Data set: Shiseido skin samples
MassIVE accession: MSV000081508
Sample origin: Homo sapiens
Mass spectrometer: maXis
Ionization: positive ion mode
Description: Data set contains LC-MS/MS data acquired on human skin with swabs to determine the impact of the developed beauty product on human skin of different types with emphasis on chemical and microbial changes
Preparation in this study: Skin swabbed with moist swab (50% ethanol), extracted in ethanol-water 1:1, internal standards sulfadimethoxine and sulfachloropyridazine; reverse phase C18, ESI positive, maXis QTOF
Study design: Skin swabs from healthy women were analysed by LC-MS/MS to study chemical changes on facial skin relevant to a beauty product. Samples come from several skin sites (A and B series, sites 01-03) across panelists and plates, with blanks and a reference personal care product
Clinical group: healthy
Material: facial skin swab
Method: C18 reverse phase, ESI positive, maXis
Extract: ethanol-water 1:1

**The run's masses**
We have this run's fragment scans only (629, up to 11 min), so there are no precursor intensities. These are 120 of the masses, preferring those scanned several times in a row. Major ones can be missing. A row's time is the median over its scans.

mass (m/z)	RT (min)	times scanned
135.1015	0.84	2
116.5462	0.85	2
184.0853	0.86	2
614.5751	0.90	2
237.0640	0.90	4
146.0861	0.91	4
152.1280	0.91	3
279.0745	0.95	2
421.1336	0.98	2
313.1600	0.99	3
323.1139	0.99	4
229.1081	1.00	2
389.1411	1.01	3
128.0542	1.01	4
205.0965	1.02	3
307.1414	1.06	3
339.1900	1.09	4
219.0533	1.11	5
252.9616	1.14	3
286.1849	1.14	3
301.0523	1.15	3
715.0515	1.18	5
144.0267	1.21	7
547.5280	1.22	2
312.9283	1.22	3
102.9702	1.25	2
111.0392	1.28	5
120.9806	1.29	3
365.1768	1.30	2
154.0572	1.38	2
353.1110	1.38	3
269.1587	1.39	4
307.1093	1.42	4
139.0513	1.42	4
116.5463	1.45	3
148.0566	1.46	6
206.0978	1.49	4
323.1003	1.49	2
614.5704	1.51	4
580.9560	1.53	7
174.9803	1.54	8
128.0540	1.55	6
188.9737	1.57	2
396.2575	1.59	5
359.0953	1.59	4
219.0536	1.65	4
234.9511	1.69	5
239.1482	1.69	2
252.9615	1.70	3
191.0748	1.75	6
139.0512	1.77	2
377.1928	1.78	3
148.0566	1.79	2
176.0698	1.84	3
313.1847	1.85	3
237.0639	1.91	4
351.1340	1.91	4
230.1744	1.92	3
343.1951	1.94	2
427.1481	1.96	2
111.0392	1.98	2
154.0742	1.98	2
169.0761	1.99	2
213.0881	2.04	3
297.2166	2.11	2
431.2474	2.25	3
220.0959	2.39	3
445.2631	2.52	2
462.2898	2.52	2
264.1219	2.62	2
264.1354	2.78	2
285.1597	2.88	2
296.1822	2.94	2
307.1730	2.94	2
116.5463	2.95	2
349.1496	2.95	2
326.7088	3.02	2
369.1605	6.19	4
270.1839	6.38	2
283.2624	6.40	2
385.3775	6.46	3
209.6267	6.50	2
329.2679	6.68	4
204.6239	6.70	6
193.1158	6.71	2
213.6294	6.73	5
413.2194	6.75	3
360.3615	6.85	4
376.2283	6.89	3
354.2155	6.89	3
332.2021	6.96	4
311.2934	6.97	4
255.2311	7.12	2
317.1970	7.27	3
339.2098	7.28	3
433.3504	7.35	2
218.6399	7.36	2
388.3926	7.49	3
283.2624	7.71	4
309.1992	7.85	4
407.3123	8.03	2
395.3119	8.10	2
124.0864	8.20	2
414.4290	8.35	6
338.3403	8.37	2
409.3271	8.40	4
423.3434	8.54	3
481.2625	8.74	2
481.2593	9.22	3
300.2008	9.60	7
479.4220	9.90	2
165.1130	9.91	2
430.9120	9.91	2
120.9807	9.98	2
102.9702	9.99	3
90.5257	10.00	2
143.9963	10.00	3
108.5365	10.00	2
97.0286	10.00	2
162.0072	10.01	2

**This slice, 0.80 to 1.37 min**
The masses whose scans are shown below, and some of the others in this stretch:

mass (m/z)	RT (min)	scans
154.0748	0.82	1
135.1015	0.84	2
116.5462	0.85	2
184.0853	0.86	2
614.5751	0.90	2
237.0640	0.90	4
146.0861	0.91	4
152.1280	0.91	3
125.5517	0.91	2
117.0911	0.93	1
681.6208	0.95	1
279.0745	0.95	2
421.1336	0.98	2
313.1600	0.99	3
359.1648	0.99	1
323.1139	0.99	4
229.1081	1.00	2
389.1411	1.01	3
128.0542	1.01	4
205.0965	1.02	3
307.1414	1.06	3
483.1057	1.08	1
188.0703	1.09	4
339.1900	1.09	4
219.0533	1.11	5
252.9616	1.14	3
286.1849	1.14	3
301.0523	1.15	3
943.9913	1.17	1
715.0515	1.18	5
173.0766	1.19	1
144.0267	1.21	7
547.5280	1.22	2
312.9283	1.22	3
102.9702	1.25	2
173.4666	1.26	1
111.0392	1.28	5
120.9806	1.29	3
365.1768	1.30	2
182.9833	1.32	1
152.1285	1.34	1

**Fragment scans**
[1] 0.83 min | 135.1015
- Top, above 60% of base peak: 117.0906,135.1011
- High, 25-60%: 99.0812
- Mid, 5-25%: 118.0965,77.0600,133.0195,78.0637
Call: Ion C6H15O3+, likely [M+H]+ of C6H14O3; structure open. Confidence 0.95. Likely class: Organooxygen compounds.
Peak assignments: 135.1011 C6H15O3+ precursor; 117.0906 C6H13O2+ (loss of H2O); 99.0812 C6H11O+ (loss of 2 H2O); 77.0600 C3H9O2+ (loss of C3H6O)

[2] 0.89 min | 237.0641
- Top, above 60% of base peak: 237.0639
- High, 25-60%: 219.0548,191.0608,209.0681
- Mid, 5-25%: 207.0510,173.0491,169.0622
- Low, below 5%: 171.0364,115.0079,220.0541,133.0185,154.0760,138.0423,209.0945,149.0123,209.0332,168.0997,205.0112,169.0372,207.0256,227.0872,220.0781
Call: Reads as metal adduct ion. Confidence 0.87.

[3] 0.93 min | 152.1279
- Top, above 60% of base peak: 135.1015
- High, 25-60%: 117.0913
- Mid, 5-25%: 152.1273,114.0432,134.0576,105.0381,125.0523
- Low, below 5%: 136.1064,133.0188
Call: Appears at about the same time as scan 1, and the two masses fit one molecule, C6H14O3, as [M+H]+ there and [M+NH4]+ here. So this ion is probably C6H18NO3+.
Peak assignments: 152.1273 C6H18NO3+ precursor; 135.1015 C6H15O3+ (loss of NH3); 117.0913 C6H13O2+ (loss of H2O + NH3)
Possible structures for C6H14O3 [M+NH4]+ (probability): 1,1'-oxydi-2-propanol, CC(O)COCC(C)O: 0.17; poly(propylene glycol) macromolecule, CC(O)COC(C)CO: 0.12; 3-(3-hydroxypropoxy)propan-1-ol, OCCCOCCCO: 0.07; none of these: 0.64

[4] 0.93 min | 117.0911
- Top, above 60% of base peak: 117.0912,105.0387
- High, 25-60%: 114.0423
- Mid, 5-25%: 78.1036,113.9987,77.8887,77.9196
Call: Tentative composition C6H13O2+. A better scan would help confirm this. Much of the strong signal is not assigned to this ion.

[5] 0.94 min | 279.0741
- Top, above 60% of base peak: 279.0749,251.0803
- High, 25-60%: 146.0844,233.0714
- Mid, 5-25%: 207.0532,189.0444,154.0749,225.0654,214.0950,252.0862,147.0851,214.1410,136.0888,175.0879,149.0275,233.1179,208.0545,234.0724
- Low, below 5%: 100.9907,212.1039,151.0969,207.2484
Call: Tentative composition C16H11N2O3+. A better scan would help confirm this. Confidence 0.69.
Peak assignments: 279.0749 C16H11N2O3+ precursor; 251.0803 C15H11N2O2+ (loss of CO); 233.0714 C15H9N2O+ (loss of CH2O2); 225.0654 C13H9N2O2+ (loss of C3H2O); 207.0532 C13H7N2O+ (loss of C3H4O2)

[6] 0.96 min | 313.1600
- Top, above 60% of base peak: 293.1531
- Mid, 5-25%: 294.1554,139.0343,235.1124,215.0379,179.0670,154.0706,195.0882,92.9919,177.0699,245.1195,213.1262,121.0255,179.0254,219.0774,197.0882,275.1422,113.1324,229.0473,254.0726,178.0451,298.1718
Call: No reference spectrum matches. Formula: undetermined. Precursor loses HF to 293.1531, C6H6 to 235.1124. By mass alone: 113.1324 C8H17+.

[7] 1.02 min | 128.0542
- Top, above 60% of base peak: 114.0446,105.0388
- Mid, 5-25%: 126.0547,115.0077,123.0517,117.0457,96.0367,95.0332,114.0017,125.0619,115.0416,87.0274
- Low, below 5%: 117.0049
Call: Tentative composition C6H10NS+. A better scan would help confirm this. Much of the strong signal is not assigned to this ion.

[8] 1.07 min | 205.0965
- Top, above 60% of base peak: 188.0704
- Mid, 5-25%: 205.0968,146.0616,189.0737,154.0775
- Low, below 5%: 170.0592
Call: Likely Tryptophan, NC(Cc1c[nH]c2ccccc12)C(=O)O (C11H12N2O2, [M+H]+). A better scan would help confirm this. Confidence 0.72.
Peak assignments: 205.0968 C11H13N2O2+ precursor; 188.0704 C11H10NO2+ (loss of NH3); 170.0592 C11H8NO+ (loss of H2O + NH3); 146.0616 C9H8NO+ (loss of C2H5NO)
Possible structures for C11H12N2O2 [M+H]+ (probability): Tryptophan, NC(Cc1c[nH]c2ccccc12)C(=O)O: 0.72; none of these: 0.28

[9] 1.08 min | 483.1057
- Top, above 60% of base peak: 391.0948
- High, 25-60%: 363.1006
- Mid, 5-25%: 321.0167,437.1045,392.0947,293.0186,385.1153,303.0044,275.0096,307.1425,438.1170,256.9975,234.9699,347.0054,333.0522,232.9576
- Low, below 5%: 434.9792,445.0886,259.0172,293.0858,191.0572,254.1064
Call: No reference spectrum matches. Candidate ion formulas, none certain: C20H23N2O10S+ 0.09.

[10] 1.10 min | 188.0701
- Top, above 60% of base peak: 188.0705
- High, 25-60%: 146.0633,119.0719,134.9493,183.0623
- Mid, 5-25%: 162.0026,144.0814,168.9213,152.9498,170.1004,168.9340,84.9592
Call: Elutes with scan 8, and the two masses fit one molecule, C11H12N2O2, as [M+H]+ there and [M+H-NH3]+ here. The ion is then C11H10NO2+.

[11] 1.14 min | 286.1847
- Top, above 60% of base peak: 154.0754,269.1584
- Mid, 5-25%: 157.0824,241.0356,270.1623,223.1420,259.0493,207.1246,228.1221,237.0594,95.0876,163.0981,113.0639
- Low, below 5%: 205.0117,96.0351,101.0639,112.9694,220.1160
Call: Tentative composition C11H28NO7+. A better scan would help confirm this. Much of the strong signal is not assigned to this ion.

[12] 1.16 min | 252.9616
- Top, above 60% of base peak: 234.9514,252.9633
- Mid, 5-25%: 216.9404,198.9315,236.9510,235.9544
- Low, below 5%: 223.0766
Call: Reads as inorganic or metal-containing ion. Confidence 0.80.

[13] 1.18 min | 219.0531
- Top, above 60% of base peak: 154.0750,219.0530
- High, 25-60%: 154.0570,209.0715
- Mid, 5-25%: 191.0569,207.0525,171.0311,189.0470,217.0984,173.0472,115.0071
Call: Reads as calcium adduct ion (CaC7H15O5+). A better scan would help confirm this. Confidence 0.87.

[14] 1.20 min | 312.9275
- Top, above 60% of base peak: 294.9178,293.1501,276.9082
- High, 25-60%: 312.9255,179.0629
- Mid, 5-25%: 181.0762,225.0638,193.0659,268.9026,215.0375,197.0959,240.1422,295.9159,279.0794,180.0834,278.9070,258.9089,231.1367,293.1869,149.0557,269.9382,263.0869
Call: Reads as inorganic or metal-containing ion. A better scan would help confirm this. Confidence 0.51.

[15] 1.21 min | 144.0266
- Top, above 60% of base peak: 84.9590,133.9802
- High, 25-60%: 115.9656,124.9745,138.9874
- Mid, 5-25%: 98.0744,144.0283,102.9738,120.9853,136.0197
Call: Reads as inorganic or metal-containing ion. Confidence 0.80.

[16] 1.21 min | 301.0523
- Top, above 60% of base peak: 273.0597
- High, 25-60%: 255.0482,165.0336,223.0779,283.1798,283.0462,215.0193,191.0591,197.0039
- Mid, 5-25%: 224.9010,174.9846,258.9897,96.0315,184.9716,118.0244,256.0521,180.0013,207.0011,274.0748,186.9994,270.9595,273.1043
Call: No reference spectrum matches. Formula: undetermined. Precursor loses CO to 273.0597, CH2O2 to 255.0482.

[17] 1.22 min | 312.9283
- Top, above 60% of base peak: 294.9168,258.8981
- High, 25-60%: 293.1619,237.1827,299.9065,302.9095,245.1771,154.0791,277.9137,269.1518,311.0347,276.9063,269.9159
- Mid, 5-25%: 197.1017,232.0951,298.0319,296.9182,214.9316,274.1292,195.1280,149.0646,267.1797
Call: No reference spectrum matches. Formula: undetermined. Precursor loses H2O to 294.9168, 2 H2O to 276.9063, 3 H2O to 258.8981.

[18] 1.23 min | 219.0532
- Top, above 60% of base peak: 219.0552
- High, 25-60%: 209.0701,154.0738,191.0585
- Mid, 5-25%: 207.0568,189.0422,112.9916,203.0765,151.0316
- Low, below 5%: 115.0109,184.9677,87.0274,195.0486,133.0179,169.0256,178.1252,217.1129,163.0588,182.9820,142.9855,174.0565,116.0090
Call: Reads as calcium adduct ion (CaC7H15O5+). A better scan would help confirm this. Confidence 0.88.

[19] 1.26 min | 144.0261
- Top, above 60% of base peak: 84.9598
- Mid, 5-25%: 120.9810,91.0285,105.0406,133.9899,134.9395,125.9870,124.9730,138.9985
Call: Reads as inorganic or metal-containing ion. A better scan would help confirm this. Confidence 0.78.

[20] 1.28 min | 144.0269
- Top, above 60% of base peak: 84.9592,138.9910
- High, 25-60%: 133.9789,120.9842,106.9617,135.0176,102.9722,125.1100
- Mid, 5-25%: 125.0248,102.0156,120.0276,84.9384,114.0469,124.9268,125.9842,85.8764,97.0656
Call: Reads as inorganic or metal-containing ion. A better scan would help confirm this. Confidence 0.78.

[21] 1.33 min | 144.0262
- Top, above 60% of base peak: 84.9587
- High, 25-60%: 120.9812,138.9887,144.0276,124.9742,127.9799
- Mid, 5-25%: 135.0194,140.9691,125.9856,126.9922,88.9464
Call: Reads as inorganic or metal-containing ion. A better scan would help confirm this. Confidence 0.75.

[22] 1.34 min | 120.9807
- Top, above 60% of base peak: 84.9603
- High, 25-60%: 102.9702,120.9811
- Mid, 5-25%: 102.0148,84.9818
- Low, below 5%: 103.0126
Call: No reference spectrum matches. Formula: undetermined. Precursor loses H2O to 102.9702, 2 H2O to 84.9603.

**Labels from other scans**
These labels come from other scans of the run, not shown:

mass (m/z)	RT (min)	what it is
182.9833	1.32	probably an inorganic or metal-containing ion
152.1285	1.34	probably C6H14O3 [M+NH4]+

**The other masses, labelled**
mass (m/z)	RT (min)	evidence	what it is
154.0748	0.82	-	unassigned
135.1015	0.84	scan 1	probably C6H14O3 [M+H]+
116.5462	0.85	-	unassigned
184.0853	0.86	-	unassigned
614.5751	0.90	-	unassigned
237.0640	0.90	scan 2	probably a metal adduct ion
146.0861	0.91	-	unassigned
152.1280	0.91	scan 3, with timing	probably [M+NH4]+ of the molecule that gives 135.1015 (C6H14O3)
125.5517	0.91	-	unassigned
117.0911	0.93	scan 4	tentatively C6H13O2+ (the spectrum may be mixed)
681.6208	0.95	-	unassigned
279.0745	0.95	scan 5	tentatively C16H11N2O3+
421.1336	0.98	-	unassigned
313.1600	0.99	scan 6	unassigned
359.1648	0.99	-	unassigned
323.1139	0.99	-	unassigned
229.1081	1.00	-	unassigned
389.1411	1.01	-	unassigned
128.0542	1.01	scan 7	tentatively C6H10NS+ (the spectrum may be mixed)
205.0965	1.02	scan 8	likely Tryptophan, C11H12N2O2 [M+H]+
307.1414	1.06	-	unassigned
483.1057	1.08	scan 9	unassigned
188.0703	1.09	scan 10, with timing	probably [M+H-NH3]+ of the molecule that gives 205.0965 (likely Tryptophan)
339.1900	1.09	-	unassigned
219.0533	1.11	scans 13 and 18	probably a calcium adduct ion
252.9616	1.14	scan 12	probably an inorganic or metal-containing ion
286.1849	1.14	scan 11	tentatively C11H28NO7+ (the spectrum may be mixed)
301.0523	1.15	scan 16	unassigned
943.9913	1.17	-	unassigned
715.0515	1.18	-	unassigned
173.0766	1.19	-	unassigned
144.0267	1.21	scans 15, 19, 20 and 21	probably an inorganic or metal-containing ion
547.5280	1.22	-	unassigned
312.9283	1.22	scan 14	probably an inorganic or metal-containing ion
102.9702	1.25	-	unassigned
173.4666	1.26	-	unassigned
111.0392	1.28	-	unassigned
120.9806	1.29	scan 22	unassigned
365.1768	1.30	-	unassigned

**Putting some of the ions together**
- At 0.84 min, 2 masses probably come from one molecule, C6H14O3: 135.1015 [M+H]+ and 152.1280 [M+NH4]+.
- At 1.02 min, 2 masses probably come from one molecule, likely Tryptophan (C11H12N2O2): 205.0965 [M+H]+ and 188.0703 [M+H-NH3]+.